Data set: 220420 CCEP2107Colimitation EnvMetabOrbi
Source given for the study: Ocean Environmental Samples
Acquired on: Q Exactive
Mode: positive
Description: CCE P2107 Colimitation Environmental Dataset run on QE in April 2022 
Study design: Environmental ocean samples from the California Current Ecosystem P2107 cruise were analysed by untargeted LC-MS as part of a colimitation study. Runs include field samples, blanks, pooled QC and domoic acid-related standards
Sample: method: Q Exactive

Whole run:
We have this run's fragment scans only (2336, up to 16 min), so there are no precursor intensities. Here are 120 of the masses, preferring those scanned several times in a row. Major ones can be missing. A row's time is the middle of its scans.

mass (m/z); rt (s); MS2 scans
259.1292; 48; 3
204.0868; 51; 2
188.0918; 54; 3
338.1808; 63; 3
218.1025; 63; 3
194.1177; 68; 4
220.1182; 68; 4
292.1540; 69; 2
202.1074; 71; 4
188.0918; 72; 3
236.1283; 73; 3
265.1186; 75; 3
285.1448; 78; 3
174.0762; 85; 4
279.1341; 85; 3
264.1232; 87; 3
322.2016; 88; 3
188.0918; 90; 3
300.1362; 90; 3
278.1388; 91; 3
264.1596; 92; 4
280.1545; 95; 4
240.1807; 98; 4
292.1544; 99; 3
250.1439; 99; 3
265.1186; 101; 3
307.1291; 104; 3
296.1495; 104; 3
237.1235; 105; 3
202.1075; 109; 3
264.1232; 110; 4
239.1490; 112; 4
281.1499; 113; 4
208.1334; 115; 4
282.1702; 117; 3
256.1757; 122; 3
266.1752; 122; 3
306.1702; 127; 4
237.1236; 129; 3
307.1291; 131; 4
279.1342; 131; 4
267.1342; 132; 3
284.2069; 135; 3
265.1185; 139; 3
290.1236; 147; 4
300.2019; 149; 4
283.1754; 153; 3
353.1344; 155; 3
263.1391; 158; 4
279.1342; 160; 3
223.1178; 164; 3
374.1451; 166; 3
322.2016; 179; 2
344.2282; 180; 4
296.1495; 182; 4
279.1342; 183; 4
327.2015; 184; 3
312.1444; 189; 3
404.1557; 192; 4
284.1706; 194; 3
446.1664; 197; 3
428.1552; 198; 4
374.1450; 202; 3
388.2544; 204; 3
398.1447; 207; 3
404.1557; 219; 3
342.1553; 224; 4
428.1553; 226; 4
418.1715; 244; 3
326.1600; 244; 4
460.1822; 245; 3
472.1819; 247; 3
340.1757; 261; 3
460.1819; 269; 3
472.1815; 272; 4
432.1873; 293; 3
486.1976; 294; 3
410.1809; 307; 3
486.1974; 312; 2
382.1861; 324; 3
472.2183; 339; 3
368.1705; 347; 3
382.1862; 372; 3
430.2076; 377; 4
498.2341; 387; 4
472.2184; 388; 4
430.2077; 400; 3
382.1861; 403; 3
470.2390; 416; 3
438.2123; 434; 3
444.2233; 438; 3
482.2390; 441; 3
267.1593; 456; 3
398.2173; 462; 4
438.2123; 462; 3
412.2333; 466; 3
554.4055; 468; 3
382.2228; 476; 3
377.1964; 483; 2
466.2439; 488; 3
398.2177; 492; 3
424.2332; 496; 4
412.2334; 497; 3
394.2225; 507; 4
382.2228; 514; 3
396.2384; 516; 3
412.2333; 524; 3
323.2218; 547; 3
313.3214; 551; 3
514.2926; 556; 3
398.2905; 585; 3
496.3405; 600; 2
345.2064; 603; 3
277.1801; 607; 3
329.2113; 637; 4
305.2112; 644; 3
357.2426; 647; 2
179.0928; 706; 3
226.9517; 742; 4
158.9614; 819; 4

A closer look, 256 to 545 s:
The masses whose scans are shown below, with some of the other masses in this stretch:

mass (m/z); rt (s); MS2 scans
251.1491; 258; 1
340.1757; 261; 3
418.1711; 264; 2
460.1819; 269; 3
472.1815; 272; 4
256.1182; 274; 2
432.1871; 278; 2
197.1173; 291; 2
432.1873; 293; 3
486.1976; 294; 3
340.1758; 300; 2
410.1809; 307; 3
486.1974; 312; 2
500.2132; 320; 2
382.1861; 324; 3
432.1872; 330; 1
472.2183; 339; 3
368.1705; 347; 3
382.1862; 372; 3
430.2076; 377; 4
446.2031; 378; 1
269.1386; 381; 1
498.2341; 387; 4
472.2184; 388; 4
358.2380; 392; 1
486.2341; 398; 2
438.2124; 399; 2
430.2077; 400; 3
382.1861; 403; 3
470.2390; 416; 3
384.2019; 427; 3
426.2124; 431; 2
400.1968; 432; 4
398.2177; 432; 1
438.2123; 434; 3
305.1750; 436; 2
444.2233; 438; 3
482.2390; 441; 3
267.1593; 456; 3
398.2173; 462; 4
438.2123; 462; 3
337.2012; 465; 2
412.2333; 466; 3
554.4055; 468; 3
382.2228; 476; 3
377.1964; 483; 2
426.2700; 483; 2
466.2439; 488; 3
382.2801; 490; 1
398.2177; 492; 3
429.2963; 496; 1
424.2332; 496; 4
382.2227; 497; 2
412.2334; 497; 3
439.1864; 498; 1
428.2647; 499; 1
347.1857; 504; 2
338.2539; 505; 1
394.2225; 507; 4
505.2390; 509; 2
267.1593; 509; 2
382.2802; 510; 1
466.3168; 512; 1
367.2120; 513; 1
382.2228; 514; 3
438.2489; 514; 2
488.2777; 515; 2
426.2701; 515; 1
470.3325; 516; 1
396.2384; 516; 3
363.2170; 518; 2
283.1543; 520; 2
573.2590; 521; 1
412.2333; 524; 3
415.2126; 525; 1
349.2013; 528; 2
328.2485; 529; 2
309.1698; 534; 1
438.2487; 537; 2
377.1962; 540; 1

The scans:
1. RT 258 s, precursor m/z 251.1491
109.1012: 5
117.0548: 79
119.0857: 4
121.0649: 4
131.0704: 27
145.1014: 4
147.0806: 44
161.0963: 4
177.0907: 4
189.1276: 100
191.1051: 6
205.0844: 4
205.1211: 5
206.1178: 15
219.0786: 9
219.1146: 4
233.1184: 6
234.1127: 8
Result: Ion C11H23O6+, likely [M+H]+ of C11H22O6; structure open. Confidence 0.95.
Assigned peaks: 109.1012 C8H13+ | 117.0548 C5H9O3+ | 121.0649 C8H9O+ | 131.0704 C6H11O3+ | 147.0806 C10H11O+ | 161.0963 C11H13O+

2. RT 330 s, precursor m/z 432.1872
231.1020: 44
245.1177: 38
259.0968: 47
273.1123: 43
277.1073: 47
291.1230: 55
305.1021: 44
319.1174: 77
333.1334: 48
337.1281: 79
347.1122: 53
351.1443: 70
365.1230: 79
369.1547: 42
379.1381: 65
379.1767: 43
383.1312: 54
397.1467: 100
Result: Ion C19H30NO10+, likely [M+NH4]+ of C19H26O10; structure open. Confidence 0.92.
Assigned peaks: 231.1020 C14H15O3+ | 273.1123 C16H17O4+ | 291.1230 C16H19O5+ | 305.1021 C16H17O6+ | 319.1174 C17H19O6+ | 333.1334 C18H21O6+ | 337.1281 C17H21O7+ | 347.1122 C18H19O7+ | 351.1443 C18H23O7+ | 365.1230 C18H21O8+ | 369.1547 C18H25O8+ (CH5NO2 lost) | 379.1381 C19H23O8+ (2 H2O + NH3 lost)

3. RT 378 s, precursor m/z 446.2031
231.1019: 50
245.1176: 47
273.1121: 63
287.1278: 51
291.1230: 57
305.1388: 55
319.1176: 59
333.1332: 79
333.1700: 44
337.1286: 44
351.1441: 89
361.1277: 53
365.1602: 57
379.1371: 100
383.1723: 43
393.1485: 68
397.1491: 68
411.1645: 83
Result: Ion C20H32NO10+, likely [M+NH4]+ of C20H28O10; structure open. Confidence 0.88.
Assigned peaks: 231.1019 C14H15O3+ | 245.1176 C15H17O3+ | 287.1278 C17H19O4+ | 305.1388 C17H21O5+ | 319.1176 C17H19O6+ | 333.1332 C18H21O6+ | 333.1700 C19H25O5+ | 337.1286 C17H21O7+ | 351.1441 C18H23O7+ | 361.1277 C19H21O7+ | 365.1602 C19H25O7+ | 397.1491 C19H25O9+ | 411.1645 C20H27O9+ (H2O + NH3 lost)

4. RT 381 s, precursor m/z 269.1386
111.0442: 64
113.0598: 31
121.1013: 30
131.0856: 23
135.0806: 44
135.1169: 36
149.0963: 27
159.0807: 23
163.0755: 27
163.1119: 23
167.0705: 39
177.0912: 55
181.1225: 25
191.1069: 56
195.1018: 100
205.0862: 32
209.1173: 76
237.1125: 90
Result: The ion is C14H21O5+. A better scan would help confirm this. Confidence 0.98.
Assigned peaks: 111.0442 C6H7O2+ | 113.0598 C6H9O2+ | 121.1013 C9H13+ | 131.0856 C10H11+ | 135.0806 C9H11O+ | 135.1169 C10H15+ | 149.0963 C10H13O+ | 159.0807 C11H11O+ | 163.0755 C10H11O2+ | 163.1119 C11H15O+ | 167.0705 C9H11O3+ | 177.0912 C11H13O2+ (C3H8O3 lost) | 181.1225 C11H17O2+ (C3H4O3 lost) | 191.1069 C12H15O2+ (C2H6O3 lost) | 195.1018 C11H15O3+ (C3H6O2 lost) | 205.0862 C12H13O3+ | 209.1173 C12H17O3+ (C2H4O2 lost) | 237.1125 C13H17O4+ (CH4O lost)

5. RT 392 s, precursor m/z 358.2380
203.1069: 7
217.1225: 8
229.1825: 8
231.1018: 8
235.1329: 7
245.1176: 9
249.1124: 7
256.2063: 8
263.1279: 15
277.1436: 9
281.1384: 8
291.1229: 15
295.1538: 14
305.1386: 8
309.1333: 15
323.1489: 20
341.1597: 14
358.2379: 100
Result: Not annotated.

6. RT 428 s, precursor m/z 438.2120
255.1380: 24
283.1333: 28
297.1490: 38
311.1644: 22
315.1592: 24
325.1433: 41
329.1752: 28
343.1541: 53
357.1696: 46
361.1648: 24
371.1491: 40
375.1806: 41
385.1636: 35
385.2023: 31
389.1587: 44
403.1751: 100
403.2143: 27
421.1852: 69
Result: Ion C22H32NO8+, likely [M+NH4]+ of C22H28O8; structure open. Confidence 0.96.
Assigned peaks: 255.1380 C17H19O2+ | 297.1490 C19H21O3+ | 311.1644 C20H23O3+ | 315.1592 C19H23O4+ | 325.1433 C20H21O4+ | 329.1752 C20H25O4+ | 343.1541 C20H23O5+ | 357.1696 C21H25O5+ | 361.1648 C20H25O6+ (C2H7NO2 lost) | 371.1491 C21H23O6+ | 375.1806 C21H27O6+ (CH5NO2 lost) | 403.1751 C22H27O7+ (H2O + NH3 lost) | 421.1852 C22H29O8+ (NH3 lost)

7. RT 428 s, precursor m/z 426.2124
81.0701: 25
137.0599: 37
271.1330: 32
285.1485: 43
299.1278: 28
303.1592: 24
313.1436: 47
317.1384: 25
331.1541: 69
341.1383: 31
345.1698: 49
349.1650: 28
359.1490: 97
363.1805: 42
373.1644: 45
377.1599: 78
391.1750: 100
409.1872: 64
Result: Ion C21H32NO8+, likely [M+NH4]+ of C21H28O8; structure open. Confidence 0.97.
Assigned peaks: 81.0701 C6H9+ | 137.0599 C8H9O2+ | 285.1485 C18H21O3+ | 299.1278 C18H19O4+ | 303.1592 C18H23O4+ | 313.1436 C19H21O4+ | 317.1384 C18H21O5+ | 331.1541 C19H23O5+ | 341.1383 C20H21O5+ | 345.1698 C20H25O5+ | 349.1650 C19H25O6+ (C2H7NO2 lost) | 359.1490 C20H23O6+ | 363.1805 C20H27O6+ (CH5NO2 lost) | 373.1644 C21H25O6+ (2 H2O + NH3 lost) | 377.1599 C20H25O7+ | 391.1750 C21H27O7+ (H2O + NH3 lost) | 409.1872 C21H29O8+ (NH3 lost)

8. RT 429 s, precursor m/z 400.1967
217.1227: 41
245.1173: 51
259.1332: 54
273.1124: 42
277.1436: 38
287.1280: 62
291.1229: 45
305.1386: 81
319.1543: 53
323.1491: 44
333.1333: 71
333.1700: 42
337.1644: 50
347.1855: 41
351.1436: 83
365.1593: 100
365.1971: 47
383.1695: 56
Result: Ion C19H30NO8+, likely [M+NH4]+ of C19H26O8; structure open. Confidence 0.97.
Assigned peaks: 217.1227 C14H17O2+ | 259.1332 C16H19O3+ | 273.1124 C16H17O4+ | 277.1436 C16H21O4+ | 287.1280 C17H19O4+ | 291.1229 C16H19O5+ | 305.1386 C17H21O5+ | 319.1543 C18H23O5+ | 323.1491 C17H23O6+ (C2H7NO2 lost) | 333.1333 C18H21O6+ | 337.1644 C18H25O6+ (CH5NO2 lost) | 351.1436 C18H23O7+ | 365.1593 C19H25O7+ (H2O + NH3 lost) | 383.1695 C19H27O8+ (NH3 lost)

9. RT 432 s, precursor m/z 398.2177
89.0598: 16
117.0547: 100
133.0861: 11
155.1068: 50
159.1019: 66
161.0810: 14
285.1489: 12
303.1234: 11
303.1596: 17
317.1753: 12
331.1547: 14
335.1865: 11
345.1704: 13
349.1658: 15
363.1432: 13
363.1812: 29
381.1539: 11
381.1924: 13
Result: Ion C20H32NO7+, likely [M+NH4]+ of C20H28O7; structure open. Confidence 0.99.
Assigned peaks: 89.0598 C4H9O2+ | 117.0547 C5H9O3+ | 133.0861 C6H13O3+ | 155.1068 C9H15O2+ | 159.1019 C8H15O3+ | 161.0810 C7H13O4+ | 285.1489 C18H21O3+ | 303.1234 C17H19O5+ | 303.1596 C18H23O4+ | 317.1753 C19H25O4+ | 331.1547 C19H23O5+ | 335.1865 C19H27O5+ (CH5NO2 lost) | 345.1704 C20H25O5+ (2 H2O + NH3 lost) | 349.1658 C19H25O6+ | 363.1812 C20H27O6+ (H2O + NH3 lost)

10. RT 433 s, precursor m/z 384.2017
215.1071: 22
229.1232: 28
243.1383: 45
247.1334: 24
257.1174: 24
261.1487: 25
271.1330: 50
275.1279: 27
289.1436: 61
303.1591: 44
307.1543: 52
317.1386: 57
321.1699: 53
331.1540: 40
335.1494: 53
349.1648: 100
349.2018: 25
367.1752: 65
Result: Ion C19H30NO7+, likely [M+NH4]+ of C19H26O7; structure open. Confidence 0.97.
Assigned peaks: 243.1383 C16H19O2+ | 247.1334 C15H19O3+ | 257.1174 C16H17O3+ | 261.1487 C16H21O3+ | 271.1330 C17H19O3+ | 275.1279 C16H19O4+ | 289.1436 C17H21O4+ | 303.1591 C18H23O4+ | 307.1543 C17H23O5+ (C2H7NO2 lost) | 317.1386 C18H21O5+ | 321.1699 C18H25O5+ (CH5NO2 lost) | 331.1540 C19H23O5+ (2 H2O + NH3 lost) | 335.1494 C18H23O6+ | 349.1648 C19H25O6+ (H2O + NH3 lost) | 367.1752 C19H27O7+ (NH3 lost)

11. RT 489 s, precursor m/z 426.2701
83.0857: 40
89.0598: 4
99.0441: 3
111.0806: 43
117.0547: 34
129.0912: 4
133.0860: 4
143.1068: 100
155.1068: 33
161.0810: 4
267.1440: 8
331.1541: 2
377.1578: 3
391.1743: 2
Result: Ion C19H40NO9+, likely [M+NH4]+ of C19H36O9; structure open. Confidence 0.93.
Assigned peaks: 83.0857 C6H11+ | 111.0806 C7H11O+ | 117.0547 C5H9O3+ | 129.0912 C7H13O2+ | 133.0860 C6H13O3+ | 143.1068 C8H15O2+ | 155.1068 C9H15O2+ | 267.1440 C11H23O7+
Candidates for C19H36O9 [M+NH4]+, with the chance of each: COC(=O)CCCCCCOCCOCCOCCOCCOCC(=O)OC (in silico): 0.11 | none of these: 0.89

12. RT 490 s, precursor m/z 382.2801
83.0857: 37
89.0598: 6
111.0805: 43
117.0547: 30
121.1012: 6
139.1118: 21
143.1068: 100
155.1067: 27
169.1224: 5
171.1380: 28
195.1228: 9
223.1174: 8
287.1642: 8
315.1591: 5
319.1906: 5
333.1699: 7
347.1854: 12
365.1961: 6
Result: Ion C18H40NO7+, likely [M+NH4]+ of C18H36O7; structure open. Confidence 0.95.
Assigned peaks: 83.0857 C6H11+ | 89.0598 C4H9O2+ | 111.0805 C7H11O+ | 117.0547 C5H9O3+ | 121.1012 C9H13+ | 139.1118 C9H15O+ | 143.1068 C8H15O2+ | 155.1067 C9H15O2+ | 169.1224 C10H17O2+ | 171.1380 C10H19O2+ | 195.1228 C8H19O5+ | 223.1174 C9H19O6+

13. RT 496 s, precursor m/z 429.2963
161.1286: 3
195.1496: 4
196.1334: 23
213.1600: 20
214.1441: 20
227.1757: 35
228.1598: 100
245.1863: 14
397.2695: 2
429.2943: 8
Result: Ion C22H41N2O6+, likely [M+H]+ of C22H40N2O6; structure open. Confidence 0.98. Class: Fatty Acyls.
Assigned peaks: 195.1496 C11H19N2O+ | 196.1334 C11H18NO2+ | 213.1600 C11H21N2O2+ | 214.1441 C11H20NO3+ | 227.1757 C12H23N2O2+ | 228.1598 C12H22NO3+ | 245.1863 C12H25N2O3+ | 429.2943 precursor

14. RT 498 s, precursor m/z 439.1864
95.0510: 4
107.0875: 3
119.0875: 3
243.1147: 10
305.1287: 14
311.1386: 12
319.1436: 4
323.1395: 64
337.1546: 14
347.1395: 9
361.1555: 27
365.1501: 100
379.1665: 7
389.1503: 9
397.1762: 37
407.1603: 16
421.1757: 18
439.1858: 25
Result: Ion C24H27N2O6+, likely [M+H]+ of C24H26N2O6; structure open. Confidence 0.87.
Assigned peaks: 305.1287 C19H17N2O2+ | 311.1386 C18H19N2O3+ | 319.1436 C20H19N2O2+ | 323.1395 C19H19N2O3+ | 337.1546 C20H21N2O3+ | 347.1395 C21H19N2O3+ (C3H8O3 lost) | 361.1555 C22H21N2O3+ (C2H6O3 lost) | 365.1501 C21H21N2O4+ (C3H6O2 lost) | 379.1665 C22H23N2O4+ (C2H4O2 lost) | 389.1503 C23H21N2O4+ | 397.1762 C22H25N2O5+ (C2H2O lost) | 407.1603 C23H23N2O5+ (CH4O lost) | 421.1757 C24H25N2O5+ (H2O lost) | 439.1858 precursor

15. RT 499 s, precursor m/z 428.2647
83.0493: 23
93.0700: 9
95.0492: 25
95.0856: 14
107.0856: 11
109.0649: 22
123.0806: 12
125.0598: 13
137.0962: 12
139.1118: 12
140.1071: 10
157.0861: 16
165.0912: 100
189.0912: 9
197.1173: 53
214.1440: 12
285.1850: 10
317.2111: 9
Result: The ion is C22H38NO7+. Confidence 1.00.
Assigned peaks: 83.0493 C5H7O+ | 93.0700 C7H9+ | 95.0492 C6H7O+ | 95.0856 C7H11+ | 107.0856 C8H11+ | 109.0649 C7H9O+ | 123.0806 C8H11O+ | 125.0598 C7H9O2+ | 137.0962 C9H13O+ | 139.1118 C9H15O+ | 140.1071 C8H14NO+ | 157.0861 C8H13O3+ | 165.0912 C10H13O2+ | 189.0912 C12H13O2+ | 197.1173 C11H17O3+ | 214.1440 C11H20NO3+ | 285.1850 C19H25O2+ | 317.2111 C20H29O3+

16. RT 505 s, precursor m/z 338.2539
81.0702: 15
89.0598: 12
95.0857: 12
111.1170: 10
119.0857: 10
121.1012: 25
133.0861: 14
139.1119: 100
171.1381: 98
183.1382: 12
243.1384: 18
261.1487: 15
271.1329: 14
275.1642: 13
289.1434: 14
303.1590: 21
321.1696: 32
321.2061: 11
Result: Ion C16H36NO6+, likely [M+NH4]+ of C16H32O6; structure open. Confidence 0.98.
Assigned peaks: 81.0702 C6H9+ | 89.0598 C4H9O2+ | 95.0857 C7H11+ | 111.1170 C8H15+ | 119.0857 C9H11+ | 121.1012 C9H13+ | 133.0861 C6H13O3+ | 139.1119 C9H15O+ | 171.1381 C10H19O2+ | 183.1382 C11H19O2+

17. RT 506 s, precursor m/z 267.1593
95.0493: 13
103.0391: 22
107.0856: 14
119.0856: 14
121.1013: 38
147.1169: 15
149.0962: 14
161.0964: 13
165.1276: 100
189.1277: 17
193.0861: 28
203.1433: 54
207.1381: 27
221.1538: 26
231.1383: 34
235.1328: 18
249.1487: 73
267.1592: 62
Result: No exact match. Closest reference: parthenolide, C=C1C(=O)OC2C1CCC(C)=CCCC1(C)OC21 ([M+H]+ 249.1485), shifted by +18.0106 (+H2O). Ion formula C15H23O4+. Treat the relationship as a lead only.
Assigned peaks: 107.0856 C8H11+ | 119.0856 C9H11+ | 121.1013 C9H13+ | 147.1169 C11H15+ | 149.0962 C10H13O+ | 161.0964 C11H13O+ | 165.1276 C11H17O+ | 189.1277 C13H17O+ (C2H6O3 lost) | 193.0861 C11H13O3+ (C4H10O lost) | 203.1433 C14H19O+ (CH2O2 + H2O lost) | 207.1381 C13H19O2+ (C2H4O2 lost) | 221.1538 C14H21O2+ (CH2O2 lost) | 231.1383 C15H19O2+ (2 H2O lost) | 249.1487 C15H21O3+ (H2O lost) | 267.1592 precursor

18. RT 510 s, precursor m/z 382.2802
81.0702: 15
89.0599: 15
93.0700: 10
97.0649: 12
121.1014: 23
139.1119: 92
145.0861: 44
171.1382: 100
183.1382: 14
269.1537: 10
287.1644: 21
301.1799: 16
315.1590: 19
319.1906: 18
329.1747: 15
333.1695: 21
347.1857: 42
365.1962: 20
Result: Ion C18H40NO7+, likely [M+NH4]+ of C18H36O7; structure open. Confidence 0.98.
Assigned peaks: 81.0702 C6H9+ | 89.0599 C4H9O2+ | 93.0700 C7H9+ | 97.0649 C6H9O+ | 121.1014 C9H13+ | 139.1119 C9H15O+ | 145.0861 C7H13O3+ | 171.1382 C10H19O2+ | 183.1382 C11H19O2+

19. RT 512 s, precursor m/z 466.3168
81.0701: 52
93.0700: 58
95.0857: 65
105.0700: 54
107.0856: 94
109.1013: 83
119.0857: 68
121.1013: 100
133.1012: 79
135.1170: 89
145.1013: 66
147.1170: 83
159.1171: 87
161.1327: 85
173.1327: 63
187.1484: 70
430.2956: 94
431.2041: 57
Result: The ion is C26H44NO6+. Confidence 1.00.
Assigned peaks: 81.0701 C6H9+ | 93.0700 C7H9+ | 95.0857 C7H11+ | 105.0700 C8H9+ | 107.0856 C8H11+ | 109.1013 C8H13+ | 119.0857 C9H11+ | 121.1013 C9H13+ | 133.1012 C10H13+ | 135.1170 C10H15+ | 145.1013 C11H13+ | 147.1170 C11H15+ | 159.1171 C12H15+ | 161.1327 C12H17+ | 173.1327 C13H17+ | 187.1484 C14H19+ | 430.2956 C26H40NO4+ (2 H2O lost)

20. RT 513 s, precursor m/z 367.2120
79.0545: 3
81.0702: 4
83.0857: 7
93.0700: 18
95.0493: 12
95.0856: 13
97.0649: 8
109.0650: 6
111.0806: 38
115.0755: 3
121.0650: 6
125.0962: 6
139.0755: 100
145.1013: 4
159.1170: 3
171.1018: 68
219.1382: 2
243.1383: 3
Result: The ion is C20H31O6+. Confidence 1.00.
Assigned peaks: 83.0857 C6H11+ | 93.0700 C7H9+ | 95.0493 C6H7O+ | 95.0856 C7H11+ | 97.0649 C6H9O+ | 109.0650 C7H9O+ | 111.0806 C7H11O+ | 121.0650 C8H9O+ | 125.0962 C8H13O+ | 139.0755 C8H11O2+ | 145.1013 C11H13+ | 171.1018 C9H15O3+

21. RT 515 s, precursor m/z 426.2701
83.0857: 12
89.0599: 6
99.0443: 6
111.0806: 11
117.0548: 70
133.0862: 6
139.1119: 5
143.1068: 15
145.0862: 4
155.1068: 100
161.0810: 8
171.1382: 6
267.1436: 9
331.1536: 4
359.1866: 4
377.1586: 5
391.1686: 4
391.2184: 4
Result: Ion C19H40NO9+, likely [M+NH4]+ of C19H36O9; structure open. Confidence 0.96.
Assigned peaks: 83.0857 C6H11+ | 89.0599 C4H9O2+ | 99.0443 C5H7O2+ | 111.0806 C7H11O+ | 117.0548 C5H9O3+ | 133.0862 C6H13O3+ | 139.1119 C9H15O+ | 143.1068 C8H15O2+ | 145.0862 C7H13O3+ | 155.1068 C9H15O2+ | 161.0810 C7H13O4+ | 171.1382 C10H19O2+ | 267.1436 C11H23O7+

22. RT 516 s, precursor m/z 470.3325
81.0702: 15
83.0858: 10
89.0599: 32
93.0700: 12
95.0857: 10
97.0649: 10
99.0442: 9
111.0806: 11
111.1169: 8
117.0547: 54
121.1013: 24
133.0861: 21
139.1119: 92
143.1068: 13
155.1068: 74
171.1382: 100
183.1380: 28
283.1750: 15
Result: Ion C22H48NO9+, likely [M+NH4]+ of C22H44O9; structure open. Confidence 0.99.
Assigned peaks: 81.0702 C6H9+ | 83.0858 C6H11+ | 89.0599 C4H9O2+ | 93.0700 C7H9+ | 95.0857 C7H11+ | 97.0649 C6H9O+ | 99.0442 C5H7O2+ | 111.0806 C7H11O+ | 111.1169 C8H15+ | 117.0547 C5H9O3+ | 121.1013 C9H13+ | 133.0861 C6H13O3+ | 139.1119 C9H15O+ | 143.1068 C8H15O2+ | 155.1068 C9H15O2+ | 171.1382 C10H19O2+ | 183.1380 C11H19O2+ | 283.1750 C12H27O7+

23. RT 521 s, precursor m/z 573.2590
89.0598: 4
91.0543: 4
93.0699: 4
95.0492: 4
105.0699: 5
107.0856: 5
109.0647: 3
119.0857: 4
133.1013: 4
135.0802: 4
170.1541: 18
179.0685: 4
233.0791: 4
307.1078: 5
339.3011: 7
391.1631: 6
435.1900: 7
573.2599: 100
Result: By mass alone: 170.1541 C10H20NO+, 135.0802 C9H11O+, 133.1013 C10H13+, 119.0857 C9H11+, 109.0647 C7H9O+, 107.0856 C8H11+, 105.0699 C8H9+, 95.0492 C6H7O+, 93.0699 C7H9+, 91.0543 C7H7+, 89.0598 C4H9O2+. Often a marker: 91.0543 (benzyl or tropylium), 89.0598 (polyethylene glycol unit); isomers are possible. Formula candidates: C25H41N4O9S+ 0.34.

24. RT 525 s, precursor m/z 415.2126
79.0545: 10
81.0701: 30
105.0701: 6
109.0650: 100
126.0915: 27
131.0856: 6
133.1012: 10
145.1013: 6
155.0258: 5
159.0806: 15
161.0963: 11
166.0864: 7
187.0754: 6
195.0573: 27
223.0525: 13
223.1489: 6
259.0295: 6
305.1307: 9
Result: By mass alone: 166.0864 C9H12NO2+, 145.1013 C11H13+, 133.1012 C10H13+, 131.0856 C10H11+, 126.0915 C7H12NO+, 109.0650 C7H9O+, 105.0701 C8H9+, 81.0701 C6H9+, 79.0545 C6H7+. Formula candidates: C22H33ClN2NaO2+ 0.12.

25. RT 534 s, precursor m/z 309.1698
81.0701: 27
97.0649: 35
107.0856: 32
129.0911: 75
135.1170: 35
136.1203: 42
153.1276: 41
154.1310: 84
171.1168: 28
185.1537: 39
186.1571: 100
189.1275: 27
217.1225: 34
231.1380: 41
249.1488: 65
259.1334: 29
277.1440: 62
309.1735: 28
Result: The ion is C17H25O5+. Confidence 0.97.
Assigned peaks: 81.0701 C6H9+ | 97.0649 C6H9O+ | 107.0856 C8H11+ | 129.0911 C7H13O2+ | 135.1170 C10H15+ | 153.1276 C10H17O+ | 171.1168 C13H15+ | 185.1537 C11H21O2+ | 189.1275 C13H17O+ | 217.1225 C14H17O2+ (C3H8O3 lost) | 231.1380 C15H19O2+ (C2H6O3 lost) | 249.1488 C15H21O3+ (C2H4O2 lost) | 259.1334 C16H19O3+ | 277.1440 C16H21O4+ (CH4O lost) | 309.1735 precursor

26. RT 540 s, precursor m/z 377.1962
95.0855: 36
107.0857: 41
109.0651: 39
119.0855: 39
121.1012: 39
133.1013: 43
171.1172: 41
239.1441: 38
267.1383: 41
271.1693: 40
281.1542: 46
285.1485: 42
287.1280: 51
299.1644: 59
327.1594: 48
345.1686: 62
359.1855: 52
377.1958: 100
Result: The ion is C21H29O6+. Confidence 1.00.
Assigned peaks: 95.0855 C7H11+ | 107.0857 C8H11+ | 109.0651 C7H9O+ | 119.0855 C9H11+ | 121.1012 C9H13+ | 133.1013 C10H13+ | 171.1172 C13H15+ | 239.1441 C17H19O+ | 267.1383 C18H19O2+ | 271.1693 C18H23O2+ | 281.1542 C19H21O2+ | 285.1485 C18H21O3+ (C3H8O3 lost) | 287.1280 C17H19O4+ (C4H10O2 lost) | 299.1644 C19H23O3+ (C2H6O3 lost) | 327.1594 C20H23O4+ | 359.1855 C21H27O5+ (H2O lost) | 377.1958 precursor

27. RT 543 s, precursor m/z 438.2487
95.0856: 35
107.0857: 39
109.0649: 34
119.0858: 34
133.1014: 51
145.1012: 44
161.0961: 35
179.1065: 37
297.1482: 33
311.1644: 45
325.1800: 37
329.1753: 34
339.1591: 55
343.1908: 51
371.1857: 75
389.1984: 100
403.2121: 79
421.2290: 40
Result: Ion C23H36NO7+, likely [M+NH4]+ of C23H32O7; structure open. Confidence 0.97.
Assigned peaks: 95.0856 C7H11+ | 107.0857 C8H11+ | 109.0649 C7H9O+ | 119.0858 C9H11+ | 133.1014 C10H13+ | 145.1012 C11H13+ | 161.0961 C11H13O+ | 179.1065 C11H15O2+ | 311.1644 C20H23O3+ | 325.1800 C21H25O3+ | 329.1753 C20H25O4+ | 339.1591 C21H23O4+ | 343.1908 C21H27O4+ | 371.1857 C22H27O5+ | 403.2121 C23H31O6+ (H2O + NH3 lost)

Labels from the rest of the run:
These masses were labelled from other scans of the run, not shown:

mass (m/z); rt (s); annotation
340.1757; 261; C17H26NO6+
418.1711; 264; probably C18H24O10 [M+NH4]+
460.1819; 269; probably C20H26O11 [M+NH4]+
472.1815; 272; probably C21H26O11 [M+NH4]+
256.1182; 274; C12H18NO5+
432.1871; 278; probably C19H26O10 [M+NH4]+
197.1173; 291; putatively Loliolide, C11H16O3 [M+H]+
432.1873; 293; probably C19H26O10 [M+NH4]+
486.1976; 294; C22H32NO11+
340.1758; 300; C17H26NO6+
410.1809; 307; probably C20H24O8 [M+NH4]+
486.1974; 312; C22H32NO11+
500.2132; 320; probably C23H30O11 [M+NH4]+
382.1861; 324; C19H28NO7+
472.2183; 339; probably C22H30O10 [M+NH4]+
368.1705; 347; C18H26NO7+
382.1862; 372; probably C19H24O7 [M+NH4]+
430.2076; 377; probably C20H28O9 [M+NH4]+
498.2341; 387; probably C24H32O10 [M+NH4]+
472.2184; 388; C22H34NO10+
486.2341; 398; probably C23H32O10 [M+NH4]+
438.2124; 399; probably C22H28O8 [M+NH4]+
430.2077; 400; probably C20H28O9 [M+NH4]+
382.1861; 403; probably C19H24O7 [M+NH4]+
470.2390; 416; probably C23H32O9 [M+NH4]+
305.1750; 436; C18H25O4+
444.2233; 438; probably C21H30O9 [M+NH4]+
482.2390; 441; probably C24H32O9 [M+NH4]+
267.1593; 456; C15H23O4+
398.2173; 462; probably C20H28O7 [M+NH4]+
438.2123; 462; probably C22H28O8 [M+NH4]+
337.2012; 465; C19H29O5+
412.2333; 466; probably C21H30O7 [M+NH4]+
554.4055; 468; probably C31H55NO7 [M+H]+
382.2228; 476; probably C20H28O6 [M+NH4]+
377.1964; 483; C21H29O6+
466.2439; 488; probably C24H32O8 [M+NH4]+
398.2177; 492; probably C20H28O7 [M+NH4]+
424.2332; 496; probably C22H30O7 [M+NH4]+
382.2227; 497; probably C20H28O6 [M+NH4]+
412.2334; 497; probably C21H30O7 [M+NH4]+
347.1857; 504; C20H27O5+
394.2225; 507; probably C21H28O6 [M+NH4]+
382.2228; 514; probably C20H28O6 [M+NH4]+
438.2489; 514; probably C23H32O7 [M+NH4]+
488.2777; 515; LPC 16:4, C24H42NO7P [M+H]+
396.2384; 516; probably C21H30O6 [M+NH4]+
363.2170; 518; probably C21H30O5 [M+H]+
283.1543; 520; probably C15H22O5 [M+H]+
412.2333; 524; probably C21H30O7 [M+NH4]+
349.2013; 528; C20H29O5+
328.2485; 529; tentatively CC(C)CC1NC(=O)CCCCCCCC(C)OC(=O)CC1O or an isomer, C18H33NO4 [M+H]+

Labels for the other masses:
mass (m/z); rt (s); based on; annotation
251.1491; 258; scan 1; probably C11H22O6 [M+H]+
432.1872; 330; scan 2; probably C19H26O10 [M+NH4]+
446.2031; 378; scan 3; probably C20H28O10 [M+NH4]+
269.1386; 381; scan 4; probably C14H21O5+
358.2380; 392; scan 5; unassigned
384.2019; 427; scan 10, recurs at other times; probably C19H26O7 [M+NH4]+ (perhaps background, or a peak's tail)
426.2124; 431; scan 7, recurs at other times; probably C21H28O8 [M+NH4]+ (perhaps background, or a peak's tail)
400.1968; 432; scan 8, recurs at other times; probably C19H26O8 [M+NH4]+ (perhaps background, or a peak's tail)
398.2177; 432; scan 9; probably C20H28O7 [M+NH4]+
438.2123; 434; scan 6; probably C22H28O8 [M+NH4]+
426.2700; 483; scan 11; probably C19H36O9 [M+NH4]+, in a PEG-type series, so probably a contaminant
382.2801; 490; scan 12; probably C18H36O7 [M+NH4]+
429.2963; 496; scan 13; probably C22H40N2O6 [M+H]+
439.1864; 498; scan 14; probably C24H26N2O6 [M+H]+
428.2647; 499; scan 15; C22H38NO7+
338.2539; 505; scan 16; probably C16H32O6 [M+NH4]+
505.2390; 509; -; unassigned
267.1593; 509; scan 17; C15H23O4+
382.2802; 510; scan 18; probably C18H36O7 [M+NH4]+
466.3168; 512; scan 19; C26H44NO6+
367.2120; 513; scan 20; C20H31O6+
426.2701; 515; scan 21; probably C19H36O9 [M+NH4]+, in a PEG-type series, so probably a contaminant
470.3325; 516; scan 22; probably C22H44O9 [M+NH4]+
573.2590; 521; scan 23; unassigned
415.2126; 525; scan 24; unassigned
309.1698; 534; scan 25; C17H25O5+
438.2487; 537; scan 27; probably C23H32O7 [M+NH4]+
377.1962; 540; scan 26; C21H29O6+